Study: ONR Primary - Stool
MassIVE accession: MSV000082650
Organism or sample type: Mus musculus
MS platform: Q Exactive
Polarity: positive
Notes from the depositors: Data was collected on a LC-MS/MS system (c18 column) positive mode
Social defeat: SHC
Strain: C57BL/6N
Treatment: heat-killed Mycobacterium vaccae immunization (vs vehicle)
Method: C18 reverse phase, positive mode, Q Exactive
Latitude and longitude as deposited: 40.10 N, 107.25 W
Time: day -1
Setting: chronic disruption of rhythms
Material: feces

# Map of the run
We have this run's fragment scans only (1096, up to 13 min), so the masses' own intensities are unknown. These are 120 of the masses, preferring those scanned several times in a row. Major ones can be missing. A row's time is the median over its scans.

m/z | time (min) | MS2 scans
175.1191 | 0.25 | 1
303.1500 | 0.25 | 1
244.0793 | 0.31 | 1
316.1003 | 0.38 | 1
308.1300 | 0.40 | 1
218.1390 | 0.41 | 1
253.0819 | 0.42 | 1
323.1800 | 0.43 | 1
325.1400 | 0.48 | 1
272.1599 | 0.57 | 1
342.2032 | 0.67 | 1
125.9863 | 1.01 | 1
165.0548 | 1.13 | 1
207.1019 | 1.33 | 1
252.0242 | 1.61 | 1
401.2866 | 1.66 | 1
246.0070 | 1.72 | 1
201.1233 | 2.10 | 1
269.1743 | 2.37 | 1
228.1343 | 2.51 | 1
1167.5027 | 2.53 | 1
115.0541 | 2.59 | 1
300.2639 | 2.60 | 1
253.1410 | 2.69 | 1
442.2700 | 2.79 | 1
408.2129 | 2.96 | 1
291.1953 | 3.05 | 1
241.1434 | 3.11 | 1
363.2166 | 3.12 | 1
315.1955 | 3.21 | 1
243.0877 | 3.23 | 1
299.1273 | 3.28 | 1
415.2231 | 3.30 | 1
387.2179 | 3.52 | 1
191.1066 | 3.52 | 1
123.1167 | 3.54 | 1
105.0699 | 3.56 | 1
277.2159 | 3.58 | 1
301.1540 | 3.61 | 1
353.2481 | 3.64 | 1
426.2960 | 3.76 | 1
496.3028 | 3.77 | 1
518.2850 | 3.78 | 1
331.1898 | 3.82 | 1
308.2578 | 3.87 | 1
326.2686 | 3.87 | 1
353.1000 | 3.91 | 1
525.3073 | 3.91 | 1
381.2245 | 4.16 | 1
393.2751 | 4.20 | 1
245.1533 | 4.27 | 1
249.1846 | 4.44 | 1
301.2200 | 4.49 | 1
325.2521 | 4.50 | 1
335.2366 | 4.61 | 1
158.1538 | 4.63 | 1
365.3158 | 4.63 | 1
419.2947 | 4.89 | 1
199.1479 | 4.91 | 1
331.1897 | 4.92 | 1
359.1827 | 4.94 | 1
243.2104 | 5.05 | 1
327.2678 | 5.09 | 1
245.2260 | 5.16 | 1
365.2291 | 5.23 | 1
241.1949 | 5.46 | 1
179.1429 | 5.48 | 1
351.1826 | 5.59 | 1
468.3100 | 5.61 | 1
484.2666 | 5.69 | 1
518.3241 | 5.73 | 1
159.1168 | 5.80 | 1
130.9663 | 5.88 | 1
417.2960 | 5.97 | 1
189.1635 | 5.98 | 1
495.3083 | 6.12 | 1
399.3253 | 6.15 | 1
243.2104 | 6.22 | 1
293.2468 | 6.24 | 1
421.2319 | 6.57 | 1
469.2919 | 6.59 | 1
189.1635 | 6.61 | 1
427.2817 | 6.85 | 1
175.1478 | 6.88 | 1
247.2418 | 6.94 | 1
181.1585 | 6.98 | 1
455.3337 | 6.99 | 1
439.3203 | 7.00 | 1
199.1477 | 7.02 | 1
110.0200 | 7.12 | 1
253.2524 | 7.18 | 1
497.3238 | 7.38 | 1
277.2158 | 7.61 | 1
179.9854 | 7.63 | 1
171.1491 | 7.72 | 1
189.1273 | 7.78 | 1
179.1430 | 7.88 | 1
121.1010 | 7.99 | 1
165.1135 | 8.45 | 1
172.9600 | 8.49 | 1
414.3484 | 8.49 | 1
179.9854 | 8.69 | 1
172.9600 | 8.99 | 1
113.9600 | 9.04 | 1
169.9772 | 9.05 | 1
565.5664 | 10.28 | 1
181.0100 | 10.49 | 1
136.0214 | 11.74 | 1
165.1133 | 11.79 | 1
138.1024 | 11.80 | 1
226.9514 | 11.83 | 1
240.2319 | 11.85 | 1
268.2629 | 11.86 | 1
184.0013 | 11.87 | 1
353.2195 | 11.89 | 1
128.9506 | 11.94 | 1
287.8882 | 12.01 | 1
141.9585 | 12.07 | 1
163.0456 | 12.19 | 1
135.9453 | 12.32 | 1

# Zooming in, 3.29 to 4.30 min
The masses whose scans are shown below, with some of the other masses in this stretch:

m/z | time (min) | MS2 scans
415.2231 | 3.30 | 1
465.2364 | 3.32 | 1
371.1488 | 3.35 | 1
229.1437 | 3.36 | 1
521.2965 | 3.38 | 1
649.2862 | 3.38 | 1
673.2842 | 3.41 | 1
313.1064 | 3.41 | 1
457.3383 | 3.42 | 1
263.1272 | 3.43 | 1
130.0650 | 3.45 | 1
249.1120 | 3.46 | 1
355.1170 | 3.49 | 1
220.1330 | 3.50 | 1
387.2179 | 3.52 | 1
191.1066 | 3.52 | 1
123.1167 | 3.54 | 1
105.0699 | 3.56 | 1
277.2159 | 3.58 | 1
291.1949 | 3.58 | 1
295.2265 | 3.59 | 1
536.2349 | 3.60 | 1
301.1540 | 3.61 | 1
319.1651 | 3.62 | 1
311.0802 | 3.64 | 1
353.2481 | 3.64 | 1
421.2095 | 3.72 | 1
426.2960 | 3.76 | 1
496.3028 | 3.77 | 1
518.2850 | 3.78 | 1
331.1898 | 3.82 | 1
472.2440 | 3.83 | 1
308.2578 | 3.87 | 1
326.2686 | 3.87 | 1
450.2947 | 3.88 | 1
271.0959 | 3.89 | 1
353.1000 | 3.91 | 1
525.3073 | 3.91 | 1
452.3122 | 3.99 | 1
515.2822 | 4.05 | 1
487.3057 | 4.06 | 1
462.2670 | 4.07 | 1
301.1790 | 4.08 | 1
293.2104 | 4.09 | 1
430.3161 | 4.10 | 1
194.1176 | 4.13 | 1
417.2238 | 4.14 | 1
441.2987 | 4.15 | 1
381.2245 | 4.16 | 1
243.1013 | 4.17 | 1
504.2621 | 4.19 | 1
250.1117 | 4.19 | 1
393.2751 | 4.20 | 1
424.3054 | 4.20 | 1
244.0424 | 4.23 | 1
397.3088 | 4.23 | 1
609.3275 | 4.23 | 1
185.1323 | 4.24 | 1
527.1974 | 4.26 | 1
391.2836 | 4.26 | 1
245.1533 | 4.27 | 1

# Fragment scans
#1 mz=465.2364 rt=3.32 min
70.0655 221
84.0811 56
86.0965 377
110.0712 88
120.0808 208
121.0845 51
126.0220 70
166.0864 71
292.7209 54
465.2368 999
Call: Ion C22H33N4O7+, likely [M+H]+ of C22H32N4O7; structure open.
Peak assignments:
m/z 465.2368 precursor
m/z 166.0864 C9H12NO2+
m/z 120.0808 C8H10N+
m/z 110.0712 C5H8N3+
m/z 86.0965 C5H12N+
m/z 84.0811 C5H10N+
m/z 70.0655 C4H8N+

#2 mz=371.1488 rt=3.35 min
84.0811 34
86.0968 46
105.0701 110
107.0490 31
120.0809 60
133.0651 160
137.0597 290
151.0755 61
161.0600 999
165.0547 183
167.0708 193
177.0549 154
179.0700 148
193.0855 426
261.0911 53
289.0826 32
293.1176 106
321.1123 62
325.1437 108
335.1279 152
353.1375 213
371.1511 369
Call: Ion formula C21H23O6+; adduct and structure open.
Peak assignments:
m/z 371.1511 precursor
m/z 353.1375 C21H21O5+
m/z 335.1279 C21H19O4+
m/z 325.1437 C20H21O4+
m/z 321.1123 C20H17O4+
m/z 293.1176 C19H17O3+
m/z 261.0911 C18H13O2+
m/z 193.0855 C11H13O3+
m/z 179.0700 C10H11O3+
m/z 177.0549 C10H9O3+
m/z 167.0708 C9H11O3+
m/z 165.0547 C9H9O3+
m/z 161.0600 C10H9O2+
m/z 151.0755 C9H11O2+
m/z 137.0597 C8H9O2+
m/z 133.0651 C9H9O+
m/z 105.0701 C8H9+

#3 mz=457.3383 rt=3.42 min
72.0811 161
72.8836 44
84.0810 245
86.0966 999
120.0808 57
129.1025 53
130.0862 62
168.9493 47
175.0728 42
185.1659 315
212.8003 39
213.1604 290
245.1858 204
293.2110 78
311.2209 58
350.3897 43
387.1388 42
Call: Ion C23H45N4O5+, likely [M+H]+ of C23H44N4O5; structure open.
Peak assignments:
m/z 311.2209 C18H31O4+
m/z 293.2110 C18H29O3+
m/z 245.1858 C12H25N2O3+
m/z 213.1604 C11H21N2O2+
m/z 185.1659 C10H21N2O+
m/z 130.0862 C6H12NO2+
m/z 129.1025 C6H13N2O+
m/z 120.0808 C8H10N+
m/z 86.0966 C5H12N+
m/z 84.0810 C5H10N+
m/z 72.0811 C4H10N+

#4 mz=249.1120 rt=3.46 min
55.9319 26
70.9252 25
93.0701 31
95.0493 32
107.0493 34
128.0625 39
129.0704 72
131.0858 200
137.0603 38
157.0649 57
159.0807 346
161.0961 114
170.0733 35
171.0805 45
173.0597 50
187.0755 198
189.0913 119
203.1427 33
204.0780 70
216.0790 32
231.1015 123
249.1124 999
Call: Ion formula C14H17O4+; adduct and structure open.
Peak assignments:
m/z 249.1124 precursor
m/z 231.1015 C14H15O3+
m/z 204.0780 C12H12O3+•
m/z 189.0913 C12H13O2+
m/z 187.0755 C12H11O2+
m/z 173.0597 C11H9O2+
m/z 171.0805 C12H11O+
m/z 170.0733 C12H10O+•
m/z 161.0961 C11H13O+
m/z 159.0807 C11H11O+
m/z 157.0649 C11H9O+
m/z 137.0603 C8H9O2+
m/z 131.0858 C10H11+
m/z 129.0704 C10H9+
m/z 128.0625 C10H8+•
m/z 107.0493 C7H7O+
m/z 95.0493 C6H7O+
m/z 93.0701 C7H9+

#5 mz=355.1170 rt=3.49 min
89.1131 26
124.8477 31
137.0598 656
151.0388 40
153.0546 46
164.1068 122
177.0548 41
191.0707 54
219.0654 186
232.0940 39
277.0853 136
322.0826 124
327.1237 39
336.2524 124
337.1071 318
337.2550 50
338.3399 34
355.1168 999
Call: Ion formula probably C20H19O6+.
Peak assignments:
m/z 355.1168 precursor
m/z 337.1071 C20H17O5+
m/z 327.1237 C19H19O5+
m/z 322.0826 C19H14O5+•
m/z 277.0853 C18H13O3+
m/z 219.0654 C12H11O4+
m/z 191.0707 C11H11O3+
m/z 177.0548 C10H9O3+
m/z 153.0546 C8H9O3+
m/z 151.0388 C8H7O3+
m/z 137.0598 C8H9O2+

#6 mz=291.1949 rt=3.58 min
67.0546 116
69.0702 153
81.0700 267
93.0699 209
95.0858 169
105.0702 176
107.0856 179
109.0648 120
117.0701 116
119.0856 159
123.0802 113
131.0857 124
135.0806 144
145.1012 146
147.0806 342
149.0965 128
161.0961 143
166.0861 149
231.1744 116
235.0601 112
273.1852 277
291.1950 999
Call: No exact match. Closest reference: FA 18:4;O ([M+H]+ 293.2111), shifted by -2.0157 (-H2). (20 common, 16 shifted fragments) That gives C18H26O3 ([M+H]+). Most simply two fewer hydrogens (one more ring or double bond), position undetermined. The formula is firmer than the structure.
Peak assignments:
m/z 291.1950 precursor
m/z 273.1852 C18H25O2+
m/z 161.0961 C11H13O+
m/z 149.0965 C10H13O+
m/z 147.0806 C10H11O+
m/z 145.1012 C11H13+
m/z 135.0806 C9H11O+
m/z 131.0857 C10H11+
m/z 123.0802 C8H11O+
m/z 119.0856 C9H11+
m/z 117.0701 C9H9+
m/z 109.0648 C7H9O+
m/z 107.0856 C8H11+
m/z 105.0702 C8H9+
m/z 95.0858 C7H11+
m/z 93.0699 C7H9+
m/z 81.0700 C6H9+
m/z 69.0702 C5H9+
m/z 67.0546 C5H7+

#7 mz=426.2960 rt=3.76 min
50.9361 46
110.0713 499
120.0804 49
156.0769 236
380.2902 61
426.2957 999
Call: Ion C22H40N3O5+, likely [M+H]+ of C22H39N3O5; structure open.
Ranked candidates for C22H39N3O5 [M+H]+:
O=C(CCCCCCCCC(O)CCCCCCO)NC(Cc1cnc[nH]1)C(=O)O (in silico): 0.11
O=C(CC(O)CCCCCCCCCCCCCO)NC(Cc1c[nH]cn1)C(=O)O (in silico): 0.06
other: 0.83
Peak assignments:
m/z 426.2957 precursor
m/z 380.2902 C21H38N3O3+
m/z 156.0769 C6H10N3O2+
m/z 120.0804 C8H10N+
m/z 110.0713 C5H8N3+

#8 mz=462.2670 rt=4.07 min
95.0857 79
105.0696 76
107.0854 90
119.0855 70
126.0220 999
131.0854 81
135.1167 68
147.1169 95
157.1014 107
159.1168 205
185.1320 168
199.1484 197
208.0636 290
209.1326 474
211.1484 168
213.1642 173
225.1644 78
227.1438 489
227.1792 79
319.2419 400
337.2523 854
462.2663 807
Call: Ion formula probably C26H40NO4S+.
Peak assignments:
m/z 462.2663 precursor
m/z 337.2523 C24H33O+
m/z 319.2419 C24H31+
m/z 227.1792 C17H23+
m/z 227.1438 C16H19O+
m/z 225.1644 C17H21+
m/z 213.1642 C16H21+
m/z 211.1484 C16H19+
m/z 209.1326 C16H17+
m/z 208.0636 C7H14NO4S+
m/z 199.1484 C15H19+
m/z 185.1320 C14H17+
m/z 159.1168 C12H15+
m/z 157.1014 C12H13+
m/z 147.1169 C11H15+
m/z 135.1167 C10H15+
m/z 131.0854 C10H11+
m/z 126.0220 C2H8NO3S+
m/z 119.0855 C9H11+
m/z 107.0854 C8H11+
m/z 105.0696 C8H9+
m/z 95.0857 C7H11+

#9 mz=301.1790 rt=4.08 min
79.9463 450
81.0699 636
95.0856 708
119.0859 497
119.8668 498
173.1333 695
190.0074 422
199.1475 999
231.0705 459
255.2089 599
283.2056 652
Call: Ion formula probably C19H25O3+.
Ranked candidates for C19H24O3 [M+H]+:
CC12CCCC1C1CCC3C=CC(=O)C(=O)C3(C=O)C1CC2: 0.11
other: 0.89
Peak assignments:
m/z 199.1475 C15H19+
m/z 173.1333 C13H17+
m/z 119.0859 C9H11+
m/z 95.0856 C7H11+
m/z 81.0699 C6H9+

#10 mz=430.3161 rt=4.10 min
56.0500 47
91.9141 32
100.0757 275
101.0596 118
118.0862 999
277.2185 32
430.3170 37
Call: Formula candidates: C23H44NO6+, score 0.79. The first would be C23H43NO6 as [M+H]+. If C23H44NO6+: assigned product ions: 118.0862 C5H12NO2+, 101.0596 C5H9O2+, 100.0757 C5H10NO+, 56.0500 C3H6N+.

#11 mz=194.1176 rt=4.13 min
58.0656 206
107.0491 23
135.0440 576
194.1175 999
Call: Tentatively (4-carboxyphenyl)methyl-trimethylazanium, C[N+](C)(C)Cc1ccc(C(=O)O)cc1 (C11H16NO2, [M]+).
Ranked candidates for C11H16NO2 [M]+:
(4-carboxyphenyl)methyl-trimethylazanium, C[N+](C)(C)Cc1ccc(C(=O)O)cc1: 0.58
(3-carboxyphenyl)methyl-trimethylazanium, C[N+](C)(C)Cc1cccc(C(=O)O)c1: 0.06
other: 0.36
Peak assignments:
m/z 194.1175 precursor
m/z 135.0440 C8H7O2+
m/z 107.0491 C7H7O+
m/z 58.0656 C3H8N+

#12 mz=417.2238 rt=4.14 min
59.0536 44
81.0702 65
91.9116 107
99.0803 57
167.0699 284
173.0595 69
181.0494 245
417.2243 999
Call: Ion formula probably C22H34NaO6+. A better scan would help confirm this.
Peak assignments:
m/z 417.2243 precursor
m/z 181.0494 C9H9O4+
m/z 173.0595 C11H9O2+
m/z 167.0699 C9H11O3+
m/z 99.0803 C6H11O+
m/z 81.0702 C6H9+

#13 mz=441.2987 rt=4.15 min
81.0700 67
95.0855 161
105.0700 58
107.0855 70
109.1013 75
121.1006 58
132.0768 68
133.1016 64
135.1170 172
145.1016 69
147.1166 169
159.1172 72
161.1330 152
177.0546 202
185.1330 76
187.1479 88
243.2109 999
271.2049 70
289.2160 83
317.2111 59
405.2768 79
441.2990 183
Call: Ion formula probably C28H41O4+.
Peak assignments:
m/z 441.2990 precursor
m/z 317.2111 C20H29O3+
m/z 289.2160 C19H29O2+
m/z 271.2049 C19H27O+
m/z 243.2109 C18H27+
m/z 187.1479 C14H19+
m/z 185.1330 C14H17+
m/z 177.0546 C10H9O3+
m/z 161.1330 C12H17+
m/z 159.1172 C12H15+
m/z 147.1166 C11H15+
m/z 145.1016 C11H13+
m/z 135.1170 C10H15+
m/z 133.1016 C10H13+
m/z 121.1006 C9H13+
m/z 109.1013 C8H13+
m/z 107.0855 C8H11+
m/z 105.0700 C8H9+
m/z 95.0855 C7H11+
m/z 81.0700 C6H9+

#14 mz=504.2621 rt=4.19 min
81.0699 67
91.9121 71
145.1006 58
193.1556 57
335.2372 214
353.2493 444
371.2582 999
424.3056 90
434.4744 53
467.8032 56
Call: Ion C24H42NO8S+, likely [M+NH4]+ of C24H38O8S; structure open.

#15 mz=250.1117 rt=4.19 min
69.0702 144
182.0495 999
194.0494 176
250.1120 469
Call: Tentatively N-(3-methylbut-2-enyl)-2-methylsulfanyl-7H-purin-6-amine, CSc1nc(NCC=C(C)C)c2[nH]cnc2n1 (C11H15N5S, [M+H]+).
Ranked candidates for C11H15N5S [M+H]+:
N-(3-methylbut-2-enyl)-2-methylsulfanyl-7H-purin-6-amine, CSc1nc(NCC=C(C)C)c2[nH]cnc2n1: 0.62
other: 0.38
Peak assignments:
m/z 250.1120 precursor
m/z 194.0494 C7H8N5S+
m/z 182.0495 C6H8N5S+
m/z 69.0702 C5H9+

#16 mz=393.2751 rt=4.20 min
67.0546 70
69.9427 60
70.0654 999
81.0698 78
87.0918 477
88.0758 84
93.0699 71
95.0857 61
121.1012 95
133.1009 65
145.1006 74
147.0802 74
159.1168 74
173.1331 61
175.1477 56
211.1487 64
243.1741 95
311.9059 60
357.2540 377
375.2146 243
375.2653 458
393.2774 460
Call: Ion formula probably C22H37N2O4+. A better scan would help confirm this.
Peak assignments:
m/z 393.2774 precursor
m/z 375.2653 C22H35N2O3+
m/z 357.2540 C22H33N2O2+
m/z 243.1741 C17H23O+
m/z 211.1487 C16H19+
m/z 175.1477 C13H19+
m/z 173.1331 C13H17+
m/z 159.1168 C12H15+
m/z 147.0802 C10H11O+
m/z 145.1006 C11H13+
m/z 133.1009 C10H13+
m/z 121.1012 C9H13+
m/z 95.0857 C7H11+
m/z 93.0699 C7H9+
m/z 88.0758 C4H10NO+
m/z 87.0918 C4H11N2+
m/z 81.0698 C6H9+
m/z 70.0654 C4H8N+
m/z 67.0546 C5H7+

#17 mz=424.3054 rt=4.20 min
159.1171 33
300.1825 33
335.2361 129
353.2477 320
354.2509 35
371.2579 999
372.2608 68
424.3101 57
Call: Likely 3-Dehydrocholic acid, CC(CCC(=O)O)C1CCC2C3C(O)CC4CC(=O)CCC4(C)C3CC(O)C12C or a close isomer (C24H38O5, [M+NH4]+). Likely class: Steroids and steroid derivatives.
Ranked candidates for C24H38O5 [M+NH4]+:
3-Dehydrocholic acid, CC(CCC(=O)O)C1CCC2C3C(O)CC4CC(=O)CCC4(C)C3CC(O)C12C: 0.39
other: 0.61
Peak assignments:
m/z 424.3101 precursor
m/z 371.2579 C24H35O3+
m/z 353.2477 C24H33O2+
m/z 335.2361 C24H31O+

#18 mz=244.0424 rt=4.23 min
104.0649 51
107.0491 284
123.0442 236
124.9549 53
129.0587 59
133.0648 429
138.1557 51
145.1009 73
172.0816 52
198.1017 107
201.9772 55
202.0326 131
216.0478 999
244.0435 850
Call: Ion formula probably C13H10NO2S+.
Peak assignments:
m/z 244.0435 precursor
m/z 216.0478 C12H10NOS+
m/z 202.0326 C11H8NOS+
m/z 123.0442 C7H7O2+
m/z 107.0491 C7H7O+

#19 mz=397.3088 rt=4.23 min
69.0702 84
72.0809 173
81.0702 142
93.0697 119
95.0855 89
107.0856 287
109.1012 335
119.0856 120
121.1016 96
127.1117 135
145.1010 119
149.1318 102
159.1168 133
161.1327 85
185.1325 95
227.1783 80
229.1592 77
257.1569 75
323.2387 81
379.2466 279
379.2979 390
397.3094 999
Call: Ion formula C27H41O2+; adduct and structure open.
Ranked candidates:
Calcitetrol, C=C1C(=CC=C2CCCC3(C)C2CCC3C(C)CCC(O)C(C)(C)O)CC(O)CC1O as [M+H-2H2O]+: 0.07
delta7-Dafachronic acid, CC(CCCC(C)C1CCC2C3=CCC4CC(=O)CCC4(C)C3CCC21C)C(=O)O as [M+H-H2O]+: 0.03
other: 0.90
Peak assignments:
m/z 397.3094 precursor
m/z 229.1592 C16H21O+
m/z 185.1325 C14H17+
m/z 161.1327 C12H17+
m/z 159.1168 C12H15+
m/z 149.1318 C11H17+
m/z 145.1010 C11H13+
m/z 127.1117 C8H15O+
m/z 121.1016 C9H13+
m/z 119.0856 C9H11+
m/z 109.1012 C8H13+
m/z 107.0856 C8H11+
m/z 95.0855 C7H11+
m/z 93.0697 C7H9+
m/z 81.0702 C6H9+
m/z 69.0702 C5H9+

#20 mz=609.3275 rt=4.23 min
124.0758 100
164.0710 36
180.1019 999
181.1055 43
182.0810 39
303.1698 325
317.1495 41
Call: Ion formula probably C33H45N4O7+. Likely class: Tetrapyrroles and derivatives.
Peak assignments:
m/z 317.1495 C17H21N2O4+
m/z 303.1698 C17H23N2O3+
m/z 180.1019 C10H14NO2+
m/z 124.0758 C7H10NO+

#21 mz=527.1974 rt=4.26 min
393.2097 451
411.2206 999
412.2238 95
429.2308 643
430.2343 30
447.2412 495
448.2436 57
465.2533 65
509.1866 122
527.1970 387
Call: Formula candidates: C25H36ClN2O6S+, score 0.08. Mass differences fit H2O to 509.1866, SO3 to 447.2412.

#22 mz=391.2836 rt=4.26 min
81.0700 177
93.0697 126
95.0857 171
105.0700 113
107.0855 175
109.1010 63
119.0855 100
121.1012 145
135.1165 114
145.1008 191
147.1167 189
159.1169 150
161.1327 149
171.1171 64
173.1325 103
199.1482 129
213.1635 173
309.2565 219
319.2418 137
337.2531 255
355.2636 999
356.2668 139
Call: Ion C24H39O4+, likely [M+H]+ of C24H38O4; structure open. Likely class: Steroids and steroid derivatives.
Peak assignments:
m/z 355.2636 C24H35O2+
m/z 337.2531 C24H33O+
m/z 319.2418 C24H31+
m/z 309.2565 C23H33+
m/z 213.1635 C16H21+
m/z 199.1482 C15H19+
m/z 173.1325 C13H17+
m/z 171.1171 C13H15+
m/z 161.1327 C12H17+
m/z 159.1169 C12H15+
m/z 147.1167 C11H15+
m/z 145.1008 C11H13+
m/z 135.1165 C10H15+
m/z 121.1012 C9H13+
m/z 119.0855 C9H11+
m/z 109.1010 C8H13+
m/z 107.0855 C8H11+
m/z 105.0700 C8H9+
m/z 95.0857 C7H11+
m/z 93.0697 C7H9+
m/z 81.0700 C6H9+

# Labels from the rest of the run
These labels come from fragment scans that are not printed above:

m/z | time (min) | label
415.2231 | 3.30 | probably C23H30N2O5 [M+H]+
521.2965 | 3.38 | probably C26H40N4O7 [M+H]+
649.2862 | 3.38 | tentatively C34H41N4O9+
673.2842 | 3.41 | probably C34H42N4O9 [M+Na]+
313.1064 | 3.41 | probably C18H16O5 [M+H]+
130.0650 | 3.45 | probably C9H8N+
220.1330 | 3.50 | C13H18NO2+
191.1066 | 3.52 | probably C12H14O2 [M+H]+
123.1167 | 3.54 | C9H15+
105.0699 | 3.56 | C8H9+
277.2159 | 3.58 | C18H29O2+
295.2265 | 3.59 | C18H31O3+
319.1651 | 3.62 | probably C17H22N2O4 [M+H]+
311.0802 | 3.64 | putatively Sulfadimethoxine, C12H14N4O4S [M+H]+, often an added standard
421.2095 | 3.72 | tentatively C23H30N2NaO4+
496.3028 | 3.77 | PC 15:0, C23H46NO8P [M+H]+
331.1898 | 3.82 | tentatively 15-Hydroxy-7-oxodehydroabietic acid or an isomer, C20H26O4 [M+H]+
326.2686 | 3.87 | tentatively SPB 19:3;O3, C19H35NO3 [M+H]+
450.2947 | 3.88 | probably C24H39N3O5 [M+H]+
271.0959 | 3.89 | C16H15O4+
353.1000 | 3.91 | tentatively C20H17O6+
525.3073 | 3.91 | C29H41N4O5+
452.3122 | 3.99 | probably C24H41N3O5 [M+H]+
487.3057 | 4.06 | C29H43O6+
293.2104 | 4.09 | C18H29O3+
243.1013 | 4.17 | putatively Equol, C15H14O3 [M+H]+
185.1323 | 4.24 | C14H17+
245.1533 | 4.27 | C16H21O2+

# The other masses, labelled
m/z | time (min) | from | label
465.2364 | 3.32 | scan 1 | probably C22H32N4O7 [M+H]+
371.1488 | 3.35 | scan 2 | C21H23O6+
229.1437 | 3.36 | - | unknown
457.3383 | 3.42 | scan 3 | probably C23H44N4O5 [M+H]+
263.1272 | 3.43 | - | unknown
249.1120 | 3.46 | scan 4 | C14H17O4+
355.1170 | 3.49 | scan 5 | tentatively C20H19O6+
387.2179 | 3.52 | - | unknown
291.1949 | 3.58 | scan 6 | probably C18H26O3 [M+H]+
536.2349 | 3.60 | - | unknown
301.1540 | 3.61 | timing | probably [M+H-H2O]+ of the molecule that gives 319.1651 (C17H22N2O4)
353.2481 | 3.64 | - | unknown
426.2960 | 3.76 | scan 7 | probably C22H39N3O5 [M+H]+
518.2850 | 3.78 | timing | probably [M+Na]+ of the molecule that gives 496.3028 (PC 15:0)
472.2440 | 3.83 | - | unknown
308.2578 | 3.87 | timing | probably [M+H-H2O]+ of the molecule that gives 326.2686 (tentatively SPB 19:3;O3)
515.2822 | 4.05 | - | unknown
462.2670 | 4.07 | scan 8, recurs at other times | tentatively C26H40NO4S+ (perhaps background, or a peak's tail)
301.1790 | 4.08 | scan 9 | tentatively C19H25O3+
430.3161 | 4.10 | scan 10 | unknown
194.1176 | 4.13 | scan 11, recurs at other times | tentatively (4-carboxyphenyl)methyl-trimethylazanium, C11H16NO2 [M]+, usually a lab contaminant (perhaps background, or a peak's tail)
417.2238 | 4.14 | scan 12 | tentatively C22H34NaO6+
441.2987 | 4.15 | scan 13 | tentatively C28H41O4+
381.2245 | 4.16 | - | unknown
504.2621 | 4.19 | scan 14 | probably C24H38O8S [M+NH4]+
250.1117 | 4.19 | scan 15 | tentatively N-(3-methylbut-2-enyl)-2-methylsulfanyl-7H-purin-6-amine, C11H15N5S [M+H]+
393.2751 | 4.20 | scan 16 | tentatively C22H37N2O4+
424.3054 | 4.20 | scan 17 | likely 3-Dehydrocholic acid or an isomer, C24H38O5 [M+NH4]+
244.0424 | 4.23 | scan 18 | tentatively C13H10NO2S+
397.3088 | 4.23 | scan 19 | C27H41O2+
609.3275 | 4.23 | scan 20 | tentatively C33H45N4O7+
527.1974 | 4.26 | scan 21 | unknown
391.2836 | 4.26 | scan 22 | probably C24H38O4 [M+H]+

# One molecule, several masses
- At 3.62 min, 2 masses probably come from one molecule, C17H22N2O4: 319.1651 [M+H]+ and 301.1540 [M+H-H2O]+.
- At 3.77 min, 2 masses probably come from one molecule, PC 15:0 (C23H46NO8P): 496.3028 [M+H]+ and 518.2850 [M+Na]+.
- At 3.87 min, 2 masses probably come from one molecule, tentatively SPB 19:3;O3 (C19H35NO3): 326.2686 [M+H]+ and 308.2578 [M+H-H2O]+.